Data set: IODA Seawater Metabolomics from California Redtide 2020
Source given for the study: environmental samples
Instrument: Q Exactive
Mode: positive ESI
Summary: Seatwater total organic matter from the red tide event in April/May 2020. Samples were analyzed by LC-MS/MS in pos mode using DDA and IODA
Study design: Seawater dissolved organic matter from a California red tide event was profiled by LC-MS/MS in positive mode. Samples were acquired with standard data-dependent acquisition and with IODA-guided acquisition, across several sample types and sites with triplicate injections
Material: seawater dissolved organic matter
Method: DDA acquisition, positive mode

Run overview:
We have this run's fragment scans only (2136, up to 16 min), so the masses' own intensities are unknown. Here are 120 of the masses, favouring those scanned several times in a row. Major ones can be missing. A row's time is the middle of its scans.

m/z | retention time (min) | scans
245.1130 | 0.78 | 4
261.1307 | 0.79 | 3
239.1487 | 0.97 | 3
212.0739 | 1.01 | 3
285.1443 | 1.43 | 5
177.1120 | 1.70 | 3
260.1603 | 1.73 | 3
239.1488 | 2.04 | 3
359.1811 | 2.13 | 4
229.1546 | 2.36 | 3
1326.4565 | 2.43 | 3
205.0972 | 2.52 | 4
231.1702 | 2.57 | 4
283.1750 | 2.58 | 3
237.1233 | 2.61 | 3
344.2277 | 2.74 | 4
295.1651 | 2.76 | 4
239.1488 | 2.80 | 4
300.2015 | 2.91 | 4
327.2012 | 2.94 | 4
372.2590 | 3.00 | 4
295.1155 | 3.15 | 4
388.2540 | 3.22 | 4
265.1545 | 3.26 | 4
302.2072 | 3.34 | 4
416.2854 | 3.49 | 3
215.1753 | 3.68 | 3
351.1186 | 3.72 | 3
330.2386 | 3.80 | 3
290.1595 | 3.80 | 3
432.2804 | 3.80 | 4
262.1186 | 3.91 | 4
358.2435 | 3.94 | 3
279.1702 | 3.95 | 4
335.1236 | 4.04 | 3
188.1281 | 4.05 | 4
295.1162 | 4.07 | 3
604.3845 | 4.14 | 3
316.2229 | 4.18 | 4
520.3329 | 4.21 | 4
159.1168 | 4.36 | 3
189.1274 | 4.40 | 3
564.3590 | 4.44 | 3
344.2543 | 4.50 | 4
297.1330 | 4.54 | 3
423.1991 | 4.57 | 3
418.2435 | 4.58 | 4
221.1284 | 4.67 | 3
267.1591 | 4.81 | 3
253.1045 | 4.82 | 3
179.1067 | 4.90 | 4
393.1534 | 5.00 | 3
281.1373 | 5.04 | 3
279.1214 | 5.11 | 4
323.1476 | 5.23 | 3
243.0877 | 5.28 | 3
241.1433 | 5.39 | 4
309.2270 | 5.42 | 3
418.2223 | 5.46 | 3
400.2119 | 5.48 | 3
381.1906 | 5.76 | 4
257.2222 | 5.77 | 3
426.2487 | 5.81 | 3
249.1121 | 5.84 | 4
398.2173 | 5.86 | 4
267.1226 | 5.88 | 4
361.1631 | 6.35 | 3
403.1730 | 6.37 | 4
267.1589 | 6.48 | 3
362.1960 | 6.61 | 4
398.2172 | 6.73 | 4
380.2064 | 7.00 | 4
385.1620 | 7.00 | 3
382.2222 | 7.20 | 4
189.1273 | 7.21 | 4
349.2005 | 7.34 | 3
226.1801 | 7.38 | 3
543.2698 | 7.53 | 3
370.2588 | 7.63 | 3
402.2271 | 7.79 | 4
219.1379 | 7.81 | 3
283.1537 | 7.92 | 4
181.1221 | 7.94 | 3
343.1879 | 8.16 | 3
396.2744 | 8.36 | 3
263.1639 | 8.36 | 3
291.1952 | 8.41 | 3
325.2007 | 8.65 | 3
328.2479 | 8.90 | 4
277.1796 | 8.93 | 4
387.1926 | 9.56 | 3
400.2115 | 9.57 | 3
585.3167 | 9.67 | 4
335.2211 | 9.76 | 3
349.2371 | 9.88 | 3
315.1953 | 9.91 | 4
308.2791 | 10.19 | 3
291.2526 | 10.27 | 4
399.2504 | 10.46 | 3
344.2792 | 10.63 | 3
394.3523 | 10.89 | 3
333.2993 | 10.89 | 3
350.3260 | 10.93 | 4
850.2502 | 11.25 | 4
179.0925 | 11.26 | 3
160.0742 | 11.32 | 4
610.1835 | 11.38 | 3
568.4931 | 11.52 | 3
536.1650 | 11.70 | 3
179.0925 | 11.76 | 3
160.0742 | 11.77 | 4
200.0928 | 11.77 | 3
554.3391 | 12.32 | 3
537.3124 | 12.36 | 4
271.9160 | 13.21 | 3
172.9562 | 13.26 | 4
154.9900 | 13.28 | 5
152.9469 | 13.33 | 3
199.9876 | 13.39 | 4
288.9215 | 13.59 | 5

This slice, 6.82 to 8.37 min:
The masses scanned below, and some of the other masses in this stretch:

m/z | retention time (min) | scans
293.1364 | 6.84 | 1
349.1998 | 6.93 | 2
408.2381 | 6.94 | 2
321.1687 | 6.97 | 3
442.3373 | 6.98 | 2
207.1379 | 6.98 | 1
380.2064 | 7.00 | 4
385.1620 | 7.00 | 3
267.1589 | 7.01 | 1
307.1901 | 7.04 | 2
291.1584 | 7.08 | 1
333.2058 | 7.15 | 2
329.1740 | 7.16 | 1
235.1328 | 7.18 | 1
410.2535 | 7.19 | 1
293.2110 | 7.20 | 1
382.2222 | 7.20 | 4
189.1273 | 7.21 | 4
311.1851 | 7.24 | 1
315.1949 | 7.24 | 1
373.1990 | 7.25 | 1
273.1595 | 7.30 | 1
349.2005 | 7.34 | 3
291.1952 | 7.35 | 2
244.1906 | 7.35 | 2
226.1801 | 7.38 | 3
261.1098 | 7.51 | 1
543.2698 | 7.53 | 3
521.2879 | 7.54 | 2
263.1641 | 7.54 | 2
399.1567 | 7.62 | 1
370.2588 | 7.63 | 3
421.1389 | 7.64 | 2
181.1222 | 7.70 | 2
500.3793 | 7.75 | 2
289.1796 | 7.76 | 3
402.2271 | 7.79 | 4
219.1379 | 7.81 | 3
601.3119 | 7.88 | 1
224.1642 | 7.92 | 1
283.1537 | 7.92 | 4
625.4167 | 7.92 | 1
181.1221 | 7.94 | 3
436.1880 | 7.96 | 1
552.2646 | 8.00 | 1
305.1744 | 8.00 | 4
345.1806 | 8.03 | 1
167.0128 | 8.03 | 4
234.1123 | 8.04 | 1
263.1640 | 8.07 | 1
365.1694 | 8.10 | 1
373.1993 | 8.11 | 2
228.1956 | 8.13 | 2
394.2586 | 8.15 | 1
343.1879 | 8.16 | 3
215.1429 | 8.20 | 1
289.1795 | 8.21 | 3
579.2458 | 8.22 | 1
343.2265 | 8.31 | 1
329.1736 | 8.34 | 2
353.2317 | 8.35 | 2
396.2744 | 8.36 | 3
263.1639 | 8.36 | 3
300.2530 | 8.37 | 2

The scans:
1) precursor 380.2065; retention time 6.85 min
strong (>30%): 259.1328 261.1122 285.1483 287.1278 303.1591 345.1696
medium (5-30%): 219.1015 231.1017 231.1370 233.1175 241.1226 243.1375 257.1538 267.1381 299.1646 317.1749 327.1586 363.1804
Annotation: C20H30NO6+; most likely C20H26O6 as [M+NH4]+. No structure assigned. Confidence 0.99.
Fragment ions:
219.1015 = C13H15O3+
231.1017 = C14H15O3+
233.1175 = C14H17O3+
243.1375 = C16H19O2+
257.1538 = C17H21O2+
259.1328 = C16H19O3+
261.1122 = C15H17O4+
267.1381 = C18H19O2+
285.1483 = C18H21O3+
287.1278 = C17H19O4+
299.1646 = C19H23O3+
303.1591 = C18H23O4+ loss of C2H7NO2
317.1749 = C19H25O4+ loss of CH5NO2
327.1586 = C20H23O4+ loss of 2 H2O + NH3
345.1696 = C20H25O5+ loss of H2O + NH3
363.1804 = C20H27O6+ loss of NH3

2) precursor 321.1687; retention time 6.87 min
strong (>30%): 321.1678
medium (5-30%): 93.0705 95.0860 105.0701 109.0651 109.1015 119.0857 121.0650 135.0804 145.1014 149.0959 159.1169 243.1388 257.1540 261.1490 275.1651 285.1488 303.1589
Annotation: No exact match. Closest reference: artemisinin, CC1CCC2C(C)C(=O)OC3OC4(C)CCC1C32OO4 ([M+H-H2O]+ 265.1434), shifted by +56.0262 (+C3H4O). (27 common, 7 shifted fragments) Ion formula C18H25O5+. Treat the relationship as a lead only.
Fragment ions:
93.0705 = C7H9+
95.0860 = C7H11+
105.0701 = C8H9+
109.0651 = C7H9O+
119.0857 = C9H11+
121.0650 = C8H9O+
149.0959 = C10H13O+
159.1169 = C12H15+
243.1388 = C16H19O2+ loss of C2H6O3
257.1540 = C17H21O2+ loss of CH2O2 + H2O
261.1490 = C16H21O3+ loss of C2H4O2
275.1651 = C17H23O3+ loss of CH2O2
285.1488 = C18H21O3+ loss of 2 H2O
303.1589 = C18H23O4+ loss of H2O
321.1678 = precursor

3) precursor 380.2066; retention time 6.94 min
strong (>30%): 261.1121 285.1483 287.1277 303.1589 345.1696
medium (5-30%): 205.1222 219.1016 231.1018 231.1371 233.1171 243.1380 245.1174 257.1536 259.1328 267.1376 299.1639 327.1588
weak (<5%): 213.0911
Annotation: C20H30NO6+; most likely C20H26O6 as [M+NH4]+. No structure assigned. Confidence 0.99.
Fragment ions:
205.1222 = C13H17O2+
219.1016 = C13H15O3+
231.1018 = C14H15O3+
233.1171 = C14H17O3+
243.1380 = C16H19O2+
245.1174 = C15H17O3+
257.1536 = C17H21O2+
259.1328 = C16H19O3+
261.1121 = C15H17O4+
267.1376 = C18H19O2+
285.1483 = C18H21O3+
287.1277 = C17H19O4+
299.1639 = C19H23O3+
303.1589 = C18H23O4+ loss of C2H7NO2
327.1588 = C20H23O4+ loss of 2 H2O + NH3
345.1696 = C20H25O5+ loss of H2O + NH3

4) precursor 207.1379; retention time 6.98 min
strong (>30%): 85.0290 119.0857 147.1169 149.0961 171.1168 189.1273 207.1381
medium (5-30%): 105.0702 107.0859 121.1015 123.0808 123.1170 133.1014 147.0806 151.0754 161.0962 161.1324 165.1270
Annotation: Ion formula C13H19O2+; adduct and structure open. Confidence 0.99.
Fragment ions:
85.0290 = C4H5O2+
105.0702 = C8H9+
107.0859 = C8H11+
119.0857 = C9H11+ loss of C4H8O2
123.1170 = C9H15+ loss of C4H4O2
147.0806 = C10H11O+ loss of C3H8O
147.1169 = C11H15+ loss of C2H4O2
149.0961 = C10H13O+ loss of C3H6O
151.0754 = C9H11O2+ loss of C4H8
161.0962 = C11H13O+ loss of C2H6O
161.1324 = C12H17+ loss of CH2O2
165.1270 = C11H17O+ loss of C2H2O
171.1168 = C13H15+ loss of 2 H2O
189.1273 = C13H17O+ loss of H2O
207.1381 = precursor

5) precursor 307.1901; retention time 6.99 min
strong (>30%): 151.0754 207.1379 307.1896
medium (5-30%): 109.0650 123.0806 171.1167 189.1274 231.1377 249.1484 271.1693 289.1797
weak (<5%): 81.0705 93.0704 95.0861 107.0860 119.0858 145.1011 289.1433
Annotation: Ion formula C18H27O4+; adduct and structure open. Confidence 1.00.
Fragment ions:
81.0705 = C6H9+
93.0704 = C7H9+
95.0861 = C7H11+
107.0860 = C8H11+
109.0650 = C7H9O+
119.0858 = C9H11+
151.0754 = C9H11O2+
171.1167 = C13H15+
189.1274 = C13H17O+
207.1379 = C13H19O2+
231.1377 = C15H19O2+ loss of C3H8O2
249.1484 = C15H21O3+ loss of C3H6O
271.1693 = C18H23O2+ loss of 2 H2O
289.1797 = C18H25O3+ loss of H2O
307.1896 = precursor

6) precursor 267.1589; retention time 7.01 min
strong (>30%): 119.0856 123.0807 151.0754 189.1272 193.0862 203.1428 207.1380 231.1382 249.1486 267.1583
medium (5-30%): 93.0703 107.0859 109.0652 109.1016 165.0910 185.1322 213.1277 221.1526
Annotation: Ion formula C15H23O4+; adduct and structure open. Confidence 1.00. Likely class: Prenol lipids.
Fragment ions:
93.0703 = C7H9+
107.0859 = C8H11+
109.0652 = C7H9O+
109.1016 = C8H13+
119.0856 = C9H11+
151.0754 = C9H11O2+
165.0910 = C10H13O2+
185.1322 = C14H17+
189.1272 = C13H17O+ loss of C2H6O3
193.0862 = C11H13O3+ loss of C4H10O
203.1428 = C14H19O+ loss of CH2O2 + H2O
207.1380 = C13H19O2+ loss of C2H4O2
213.1277 = C15H17O+ loss of 3 H2O
231.1382 = C15H19O2+ loss of 2 H2O
249.1486 = C15H21O3+ loss of H2O
267.1583 = precursor

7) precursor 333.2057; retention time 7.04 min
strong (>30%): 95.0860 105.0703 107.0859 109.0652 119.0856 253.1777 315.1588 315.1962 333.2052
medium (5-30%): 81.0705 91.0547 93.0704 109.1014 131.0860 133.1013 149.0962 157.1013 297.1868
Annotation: Ion formula C20H29O4+; adduct and structure open. Confidence 1.00.
Fragment ions:
81.0705 = C6H9+
91.0547 = C7H7+
93.0704 = C7H9+
95.0860 = C7H11+
105.0703 = C8H9+
107.0859 = C8H11+
109.0652 = C7H9O+
109.1014 = C8H13+
119.0856 = C9H11+
131.0860 = C10H11+
149.0962 = C10H13O+
157.1013 = C12H13+
315.1962 = C20H27O3+ loss of H2O
333.2052 = precursor

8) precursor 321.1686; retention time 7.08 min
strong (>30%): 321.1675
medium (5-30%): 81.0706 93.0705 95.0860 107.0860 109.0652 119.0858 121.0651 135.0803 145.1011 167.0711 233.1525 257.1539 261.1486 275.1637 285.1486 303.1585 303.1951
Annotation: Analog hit: artemisinin | CC1CCC2C(C)C(=O)OC3OC4(C)CCC1C32OO4 | [M+H-H2O]+ | delta +56.0262 | +C3H4O. (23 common, 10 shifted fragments) That gives C18H25O5+. The link is tentative.
Fragment ions:
81.0706 = C6H9+
93.0705 = C7H9+
95.0860 = C7H11+
107.0860 = C8H11+
109.0652 = C7H9O+
119.0858 = C9H11+
121.0651 = C8H9O+
257.1539 = C17H21O2+ loss of CH2O2 + H2O
261.1486 = C16H21O3+ loss of C2H4O2
275.1637 = C17H23O3+ loss of CH2O2
285.1486 = C18H21O3+ loss of 2 H2O
303.1585 = C18H23O4+ loss of H2O
321.1675 = precursor

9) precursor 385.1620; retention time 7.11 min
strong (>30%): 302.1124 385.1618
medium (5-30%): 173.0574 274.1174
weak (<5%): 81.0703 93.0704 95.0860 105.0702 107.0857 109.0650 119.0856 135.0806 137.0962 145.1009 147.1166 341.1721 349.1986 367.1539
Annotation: This mass peaks at the same time as that of scan 1, and the two masses fit one molecule, C20H26O6, as [M+NH4]+ there and [M+Na]+ here. That would make the ion C20H26NaO6+.
Fragment ions:
93.0704 = C7H9+
95.0860 = C7H11+
107.0857 = C8H11+
109.0650 = C7H9O+
173.0574 = C9H10NaO2+
274.1174 = C14H19NaO4+•
302.1124 = C15H19NaO5+•
341.1721 = C19H26NaO4+ loss of CO2
385.1618 = precursor

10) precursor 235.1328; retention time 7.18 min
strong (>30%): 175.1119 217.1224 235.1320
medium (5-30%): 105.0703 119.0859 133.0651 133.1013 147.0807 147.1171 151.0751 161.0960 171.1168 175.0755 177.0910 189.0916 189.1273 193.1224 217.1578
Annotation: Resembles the [M+H-H2O]+ spectrum of artemisinin (CC1CCC2C(C)C(=O)OC3OC4(C)CCC1C32OO4, m/z 265.1434); the precursor differs by -CH2O. (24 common, 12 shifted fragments) Ion formula C14H19O3+. The link is tentative.
Fragment ions:
105.0703 = C8H9+
119.0859 = C9H11+
133.0651 = C9H9O+
147.0807 = C10H11O+ loss of C4H8O2
147.1171 = C11H15+ loss of C3H4O3
151.0751 = C9H11O2+ loss of C5H8O
161.0960 = C11H13O+ loss of C3H6O2
171.1168 = C13H15+ loss of CH2O2 + H2O
175.1119 = C12H15O+ loss of C2H4O2
177.0910 = C11H13O2+ loss of C3H6O
189.0916 = C12H13O2+ loss of C2H6O
189.1273 = C13H17O+ loss of CH2O2
217.1224 = C14H17O2+ loss of H2O
235.1320 = precursor

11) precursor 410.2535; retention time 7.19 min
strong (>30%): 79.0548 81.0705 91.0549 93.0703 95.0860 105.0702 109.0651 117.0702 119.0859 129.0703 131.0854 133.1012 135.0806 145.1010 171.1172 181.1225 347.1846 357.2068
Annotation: C22H36NO6+; most likely C22H32O6 as [M+NH4]+. No structure assigned. Confidence 0.94.
Ranked candidates for C22H32O6 [M+NH4]+:
10-hydroperoxy-h4-neuroprostane, CCC=CCC1C2CC(OO2)C1C=CC(CC=CCC=CCCC(=O)O)OO, p=0.09
11-Hydroperoxy-H4-neuroprostane, CCC=CCC=CCC=CCC(C=CC1C2CC(OO2)C1CCC(=O)O)OO, p=0.09
CCC=CCC=CCC(C=CC1C2CC(OO2)C1CC=CCCC(=O)O)OO, p=0.04
CCC=CCC=CCC=CC=CC1CC(C(CC=CCCC(=O)O)OO)OO1, p=0.03
other, p=0.75
Fragment ions:
79.0548 = C6H7+
81.0705 = C6H9+
91.0549 = C7H7+
93.0703 = C7H9+
95.0860 = C7H11+
105.0702 = C8H9+
109.0651 = C7H9O+
117.0702 = C9H9+
119.0859 = C9H11+
129.0703 = C10H9+
131.0854 = C10H11+
171.1172 = C13H15+
181.1225 = C11H17O2+
357.2068 = C22H29O4+ loss of 2 H2O + NH3

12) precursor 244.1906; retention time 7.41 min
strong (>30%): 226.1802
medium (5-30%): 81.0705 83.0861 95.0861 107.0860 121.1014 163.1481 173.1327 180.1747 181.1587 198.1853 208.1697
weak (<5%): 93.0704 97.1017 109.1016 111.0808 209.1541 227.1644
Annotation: C13H26NO3+; most likely C13H25NO3 as [M+H]+. No structure assigned. Confidence 0.99. Likely class: Fatty Acyls.
Ranked candidates for C13H25NO3 [M+H]+:
13-amino-13-oxotridecanoic acid, NC(=O)CCCCCCCCCCCC(=O)O (in silico), p=0.21
other, p=0.79
Fragment ions:
81.0705 = C6H9+
83.0861 = C6H11+
95.0861 = C7H11+
97.1017 = C7H13+
107.0860 = C8H11+
163.1481 = C12H19+
173.1327 = C13H17+
180.1747 = C12H22N+ loss of CH2O2 + H2O
181.1587 = C12H21O+ loss of CH5NO2
198.1853 = C12H24NO+ loss of CH2O2
208.1697 = C13H22NO+ loss of 2 H2O
226.1802 = C13H24NO2+ loss of H2O

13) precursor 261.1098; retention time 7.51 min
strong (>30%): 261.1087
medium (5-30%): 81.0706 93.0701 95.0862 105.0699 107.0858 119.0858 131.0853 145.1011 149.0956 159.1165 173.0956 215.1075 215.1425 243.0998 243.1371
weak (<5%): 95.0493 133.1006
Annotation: C13H18NaO4+; most likely C13H18O4 as [M+Na]+. No structure assigned. Confidence 0.91. Likely class: Benzene and substituted derivatives. Another ion of the same compound would help confirm this.
Fragment ions:
81.0706 = C6H9+
93.0701 = C7H9+
95.0493 = C6H7O+
95.0862 = C7H11+
105.0699 = C8H9+
107.0858 = C8H11+
119.0858 = C9H11+
131.0853 = C10H11+
149.0956 = C10H13O+
159.1165 = C12H15+
173.0956 = C12H13O+
243.0998 = C13H16NaO3+ loss of H2O
261.1087 = precursor

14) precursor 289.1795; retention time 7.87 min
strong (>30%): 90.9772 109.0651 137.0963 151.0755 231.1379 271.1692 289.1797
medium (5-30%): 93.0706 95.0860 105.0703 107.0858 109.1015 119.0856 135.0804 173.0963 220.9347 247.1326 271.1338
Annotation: Ion formula C18H25O3+; adduct and structure open. Confidence 1.00.
Fragment ions:
93.0706 = C7H9+
95.0860 = C7H11+
105.0703 = C8H9+
107.0858 = C8H11+
109.0651 = C7H9O+
109.1015 = C8H13+
119.0856 = C9H11+
137.0963 = C9H13O+
151.0755 = C9H11O2+
173.0963 = C12H13O+
231.1379 = C15H19O2+ loss of C3H6O
247.1326 = C15H19O3+ loss of C3H6
271.1692 = C18H23O2+ loss of H2O
289.1797 = precursor

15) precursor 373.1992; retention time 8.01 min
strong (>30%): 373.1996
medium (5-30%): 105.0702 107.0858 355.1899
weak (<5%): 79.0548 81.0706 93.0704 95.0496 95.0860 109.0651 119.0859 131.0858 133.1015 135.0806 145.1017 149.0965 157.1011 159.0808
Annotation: Ion formula probably C22H29O5+. A better scan would help confirm this. Confidence 0.86.
Ranked candidates for C22H28O5 [M+H]+:
meprednisone, CC1CC2C3CCC4=CC(=O)C=CC4(C)C3C(=O)CC2(C)C1(O)C(=O)CO, p=0.10
other, p=0.90
Fragment ions:
79.0548 = C6H7+
81.0706 = C6H9+
93.0704 = C7H9+
95.0496 = C6H7O+
95.0860 = C7H11+
105.0702 = C8H9+
107.0858 = C8H11+
109.0651 = C7H9O+
119.0859 = C9H11+
131.0858 = C10H11+
149.0965 = C10H13O+
157.1011 = C12H13+
159.0808 = C11H11O+
355.1899 = C22H27O4+ loss of H2O
373.1996 = precursor

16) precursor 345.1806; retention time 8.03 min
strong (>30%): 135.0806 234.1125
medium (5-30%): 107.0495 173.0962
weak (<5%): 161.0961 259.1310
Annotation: Ion formula C19H25N2O4+; adduct and structure open. Confidence 0.97.
Fragment ions:
107.0495 = C7H7O+
173.0962 = C12H13O+
234.1125 = C13H16NO3+

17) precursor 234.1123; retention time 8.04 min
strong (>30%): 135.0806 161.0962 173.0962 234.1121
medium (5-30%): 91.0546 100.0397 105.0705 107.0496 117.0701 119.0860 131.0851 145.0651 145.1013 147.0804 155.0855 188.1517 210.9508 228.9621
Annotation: Ion formula C13H16NO3+; adduct and structure open. Confidence 1.00. Likely class: Phenol ethers.
Fragment ions:
91.0546 = C7H7+
100.0397 = C4H6NO2+
105.0705 = C8H9+
107.0496 = C7H7O+
117.0701 = C9H9+
119.0860 = C9H11+
131.0851 = C10H11+
145.0651 = C10H9O+ loss of C3H7NO2
147.0804 = C10H11O+ loss of C3H5NO2
155.0855 = C12H11+ loss of CH5NO3
161.0962 = C11H13O+ loss of C2H3NO2
173.0962 = C12H13O+ loss of CH3NO2
234.1121 = precursor

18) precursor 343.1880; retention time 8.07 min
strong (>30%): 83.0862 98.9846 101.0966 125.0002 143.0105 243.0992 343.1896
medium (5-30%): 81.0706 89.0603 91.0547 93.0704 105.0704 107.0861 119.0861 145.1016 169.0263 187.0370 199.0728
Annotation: [M+H]+ of C14H31O7P; best candidate, uncertain: bis(2-butoxyethyl) 2-hydroxyethyl phosphate, CCCCOCCOP(=O)(OCCO)OCCOCCCC. Confidence 0.61. Likely class: Organic phosphoric acids and derivatives.
Ranked candidates for C14H31O7P [M+H]+:
bis(2-butoxyethyl) 2-hydroxyethyl phosphate, CCCCOCCOP(=O)(OCCO)OCCOCCCC, p=0.61
CCCCOCCOCCOP(=O)(O)OCCOCCCC (in silico), p=0.05
other, p=0.34
Fragment ions:
81.0706 = C6H9+
83.0862 = C6H11+
89.0603 = C4H9O2+
91.0547 = C7H7+
93.0704 = C7H9+
98.9846 = H4O4P+
101.0966 = C6H13O+
105.0704 = C8H9+
107.0861 = C8H11+
119.0861 = C9H11+
125.0002 = C2H6O4P+
143.0105 = C2H8O5P+
169.0263 = C4H10O5P+
187.0370 = C4H12O6P+
199.0728 = C6H16O5P+
243.0992 = C8H20O6P+
343.1896 = precursor

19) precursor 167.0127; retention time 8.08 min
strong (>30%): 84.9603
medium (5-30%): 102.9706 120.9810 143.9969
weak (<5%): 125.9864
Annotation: Reads as inorganic or metal-containing ion. Confidence 0.80.

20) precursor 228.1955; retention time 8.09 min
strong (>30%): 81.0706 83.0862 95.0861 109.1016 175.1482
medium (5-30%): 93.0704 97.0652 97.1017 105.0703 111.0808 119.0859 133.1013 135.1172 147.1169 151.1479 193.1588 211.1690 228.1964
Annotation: Ion formula C13H26NO2+; adduct and structure open. Confidence 1.00. Likely class: Fatty Acyls.
Fragment ions:
81.0706 = C6H9+
83.0862 = C6H11+
93.0704 = C7H9+
95.0861 = C7H11+
97.0652 = C6H9O+
97.1017 = C7H13+
105.0703 = C8H9+
109.1016 = C8H13+
111.0808 = C7H11O+
119.0859 = C9H11+
135.1172 = C10H15+
147.1169 = C11H15+
151.1479 = C11H19+ loss of C2H7NO2
175.1482 = C13H19+ loss of 2 H2O + NH3
193.1588 = C13H21O+ loss of H2O + NH3
211.1690 = C13H23O2+ loss of NH3
228.1964 = precursor

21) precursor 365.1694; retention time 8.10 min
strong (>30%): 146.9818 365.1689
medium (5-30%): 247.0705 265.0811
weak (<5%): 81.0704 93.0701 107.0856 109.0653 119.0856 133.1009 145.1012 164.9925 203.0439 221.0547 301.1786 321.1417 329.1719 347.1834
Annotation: Comes out with scan 18, and together they fit one molecule, C14H31O7P, as [M+H]+ there and [M+Na]+ here. The ion is then C14H31NaO7P+.
Ranked candidates for C14H31O7P [M+Na]+:
bis(2-butoxyethyl) 2-hydroxyethyl phosphate, CCCCOCCOP(=O)(OCCO)OCCOCCCC, p=0.47
other, p=0.53
Fragment ions:
81.0704 = C6H9+
93.0701 = C7H9+
107.0856 = C8H11+
109.0653 = C7H9O+
119.0856 = C9H11+
146.9818 = C2H5NaO4P+
164.9925 = C2H7NaO5P+
203.0439 = C6H13NaO4P+
221.0547 = C6H15NaO5P+
247.0705 = C8H17NaO5P+
265.0811 = C8H19NaO6P+
301.1786 = C12H30O6P+ loss of C2HNaO
329.1719 = C13H30O7P+ loss of CHNa
365.1689 = precursor

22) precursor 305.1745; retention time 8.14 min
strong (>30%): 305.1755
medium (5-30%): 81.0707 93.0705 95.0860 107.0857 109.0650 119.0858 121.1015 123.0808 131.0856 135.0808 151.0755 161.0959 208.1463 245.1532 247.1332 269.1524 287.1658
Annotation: Ion formula C18H25O4+; adduct and structure open. Confidence 1.00.
Fragment ions:
81.0707 = C6H9+
93.0705 = C7H9+
95.0860 = C7H11+
107.0857 = C8H11+
109.0650 = C7H9O+
119.0858 = C9H11+
131.0856 = C10H11+
151.0755 = C9H11O2+
161.0959 = C11H13O+
208.1463 = C13H20O2+•
245.1532 = C16H21O2+ loss of C2H4O2
247.1332 = C15H19O3+ loss of C3H6O
305.1755 = precursor

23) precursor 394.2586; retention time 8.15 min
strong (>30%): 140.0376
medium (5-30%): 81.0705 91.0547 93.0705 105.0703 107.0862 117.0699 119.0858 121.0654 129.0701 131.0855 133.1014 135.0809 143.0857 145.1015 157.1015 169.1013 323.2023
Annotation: Ion formula C22H36NO5+; adduct and structure open. Confidence 0.99.
Fragment ions:
81.0705 = C6H9+
91.0547 = C7H7+
93.0705 = C7H9+
105.0703 = C8H9+
107.0862 = C8H11+
117.0699 = C9H9+
119.0858 = C9H11+
121.0654 = C8H9O+
129.0701 = C10H9+
131.0855 = C10H11+
143.0857 = C11H11+
157.1015 = C12H13+
169.1013 = C13H13+
323.2023 = C22H27O2+

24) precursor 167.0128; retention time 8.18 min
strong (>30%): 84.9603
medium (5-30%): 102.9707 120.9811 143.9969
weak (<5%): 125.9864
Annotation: Reads as inorganic or metal-containing ion. Confidence 0.80.

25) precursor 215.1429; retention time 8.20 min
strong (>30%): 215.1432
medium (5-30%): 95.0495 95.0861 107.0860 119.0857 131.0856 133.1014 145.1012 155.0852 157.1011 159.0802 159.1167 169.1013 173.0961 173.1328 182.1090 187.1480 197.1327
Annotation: Ion formula C15H19O+; adduct and structure open. Confidence 1.00. Likely class: Prenol lipids.
Fragment ions:
95.0495 = C6H7O+
95.0861 = C7H11+
107.0860 = C8H11+
119.0857 = C9H11+ loss of C6H8O
131.0856 = C10H11+ loss of C5H8O
155.0852 = C12H11+ loss of C3H8O
157.1011 = C12H13+ loss of C3H6O
159.0802 = C11H11O+ loss of C4H8
159.1167 = C12H15+ loss of C3H4O
169.1013 = C13H13+ loss of C2H6O
173.0961 = C12H13O+ loss of C3H6
173.1328 = C13H17+ loss of C2H2O
182.1090 = C14H14+•
187.1480 = C14H19+ loss of CO
197.1327 = C15H17+ loss of H2O
215.1432 = precursor

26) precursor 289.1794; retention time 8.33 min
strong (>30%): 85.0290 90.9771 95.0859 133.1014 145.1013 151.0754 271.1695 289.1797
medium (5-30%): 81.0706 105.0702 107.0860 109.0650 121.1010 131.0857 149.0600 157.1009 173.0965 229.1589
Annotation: C18H25O3+; most likely C18H24O3 as [M+H]+. No structure assigned. A better scan would help confirm this. Confidence 0.77.
Fragment ions:
81.0706 = C6H9+
85.0290 = C4H5O2+
95.0859 = C7H11+
105.0702 = C8H9+
107.0860 = C8H11+
109.0650 = C7H9O+
131.0857 = C10H11+
149.0600 = C9H9O2+
151.0754 = C9H11O2+
157.1009 = C12H13+
173.0965 = C12H13O+
229.1589 = C16H21O+ loss of C2H4O2
271.1695 = C18H23O2+ loss of H2O
289.1797 = precursor

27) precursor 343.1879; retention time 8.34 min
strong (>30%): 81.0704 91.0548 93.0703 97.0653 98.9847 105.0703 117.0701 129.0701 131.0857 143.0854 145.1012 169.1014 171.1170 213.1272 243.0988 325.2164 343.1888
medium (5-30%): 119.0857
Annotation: C19H28NaO4+; most likely C19H28O4 as [M+Na]+. No structure assigned. Another ion of the same compound would help confirm this. Confidence 0.76.
Fragment ions:
81.0704 = C6H9+
91.0548 = C7H7+
93.0703 = C7H9+
97.0653 = C6H9O+
105.0703 = C8H9+
117.0701 = C9H9+
119.0857 = C9H11+
129.0701 = C10H9+
131.0857 = C10H11+
143.0854 = C11H11+
169.1014 = C13H13+
171.1170 = C13H15+
213.1272 = C15H17O+
243.0988 = C13H16NaO3+
343.1888 = precursor

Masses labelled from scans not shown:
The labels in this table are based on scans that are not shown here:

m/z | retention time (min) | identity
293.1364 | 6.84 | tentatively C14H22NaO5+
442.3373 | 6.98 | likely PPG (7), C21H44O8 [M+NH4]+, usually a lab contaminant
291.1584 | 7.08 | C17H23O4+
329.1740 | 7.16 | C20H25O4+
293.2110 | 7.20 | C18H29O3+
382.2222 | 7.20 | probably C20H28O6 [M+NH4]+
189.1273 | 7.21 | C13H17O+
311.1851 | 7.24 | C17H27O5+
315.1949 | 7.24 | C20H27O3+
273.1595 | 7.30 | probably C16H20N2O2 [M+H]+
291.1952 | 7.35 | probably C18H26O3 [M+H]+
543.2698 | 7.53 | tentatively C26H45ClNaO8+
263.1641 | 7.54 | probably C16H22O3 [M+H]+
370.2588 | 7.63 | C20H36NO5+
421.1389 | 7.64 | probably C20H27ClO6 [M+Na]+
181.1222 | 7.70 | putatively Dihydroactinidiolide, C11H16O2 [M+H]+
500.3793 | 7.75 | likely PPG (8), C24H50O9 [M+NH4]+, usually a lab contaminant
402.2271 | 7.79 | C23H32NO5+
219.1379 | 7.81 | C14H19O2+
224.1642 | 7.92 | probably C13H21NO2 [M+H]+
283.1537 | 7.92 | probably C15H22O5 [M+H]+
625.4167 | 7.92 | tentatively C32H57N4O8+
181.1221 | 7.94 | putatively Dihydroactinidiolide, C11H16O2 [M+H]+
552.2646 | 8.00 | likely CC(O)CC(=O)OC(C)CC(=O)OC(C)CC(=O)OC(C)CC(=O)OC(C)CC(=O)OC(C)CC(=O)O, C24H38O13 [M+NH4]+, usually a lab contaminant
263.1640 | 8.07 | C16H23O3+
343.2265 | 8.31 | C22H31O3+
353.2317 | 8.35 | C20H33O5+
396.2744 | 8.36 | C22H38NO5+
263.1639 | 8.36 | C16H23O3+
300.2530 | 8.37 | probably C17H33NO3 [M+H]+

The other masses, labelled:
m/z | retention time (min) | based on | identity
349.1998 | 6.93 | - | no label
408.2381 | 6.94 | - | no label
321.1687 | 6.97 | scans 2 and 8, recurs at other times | C18H25O5+ (perhaps background, or a peak's tail)
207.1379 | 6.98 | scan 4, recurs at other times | C13H19O2+ (perhaps background, or a peak's tail)
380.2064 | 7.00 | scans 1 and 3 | probably C20H26O6 [M+NH4]+
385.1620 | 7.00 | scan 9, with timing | probably [M+Na]+ of the molecule that gives 380.2064 (C20H26O6)
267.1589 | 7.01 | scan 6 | C15H23O4+
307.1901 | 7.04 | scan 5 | C18H27O4+
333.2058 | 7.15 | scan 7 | C20H29O4+
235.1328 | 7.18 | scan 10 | C14H19O3+
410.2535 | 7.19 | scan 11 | probably C22H32O6 [M+NH4]+
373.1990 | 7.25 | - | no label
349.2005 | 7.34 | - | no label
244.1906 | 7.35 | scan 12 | probably C13H25NO3 [M+H]+
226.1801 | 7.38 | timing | probably [M+H-H2O]+ of the molecule that gives 244.1906 (C13H25NO3)
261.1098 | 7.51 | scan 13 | probably C13H18O4 [M+Na]+
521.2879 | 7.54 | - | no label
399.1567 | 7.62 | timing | probably [M+H]+ of the molecule that gives 421.1389 (C20H27ClO6)
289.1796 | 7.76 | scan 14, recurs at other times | C18H25O3+ (perhaps background, or a peak's tail)
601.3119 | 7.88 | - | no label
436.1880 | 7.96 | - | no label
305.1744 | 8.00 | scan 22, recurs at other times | C18H25O4+ (perhaps background, or a peak's tail)
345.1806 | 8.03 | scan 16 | C19H25N2O4+
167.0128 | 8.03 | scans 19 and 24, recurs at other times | probably an inorganic or metal-containing ion (perhaps background, or a peak's tail)
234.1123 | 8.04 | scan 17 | C13H16NO3+
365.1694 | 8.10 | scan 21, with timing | probably [M+Na]+ of the molecule that gives 343.1879 (tentatively bis(2-butoxyethyl) 2-hydroxyethyl phosphate), usually a lab contaminant
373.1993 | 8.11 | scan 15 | tentatively C22H29O5+
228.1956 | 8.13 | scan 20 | C13H26NO2+
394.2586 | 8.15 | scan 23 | C22H36NO5+
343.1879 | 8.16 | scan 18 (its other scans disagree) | tentatively bis(2-butoxyethyl) 2-hydroxyethyl phosphate, C14H31O7P [M+H]+, usually a lab contaminant
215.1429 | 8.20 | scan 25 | C15H19O+
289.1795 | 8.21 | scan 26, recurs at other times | probably C18H24O3 [M+H]+ (perhaps background, or a peak's tail)
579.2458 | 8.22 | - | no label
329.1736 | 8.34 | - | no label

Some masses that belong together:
- At 7.00 min, 2 masses probably come from one molecule, C20H26O6: 380.2064 [M+NH4]+ and 385.1620 [M+Na]+.
- At 7.35 min, 2 masses probably come from one molecule, C13H25NO3: 244.1906 [M+H]+ and 226.1801 [M+H-H2O]+.
- At 7.64 min, 2 masses probably come from one molecule, C20H27ClO6: 421.1389 [M+Na]+ and 399.1567 [M+H]+.
- At 8.16 min, 2 masses probably come from one molecule, tentatively bis(2-butoxyethyl) 2-hydroxyethyl phosphate (C14H31O7P), usually a lab contaminant: 343.1879 [M+H]+ and 365.1694 [M+Na]+.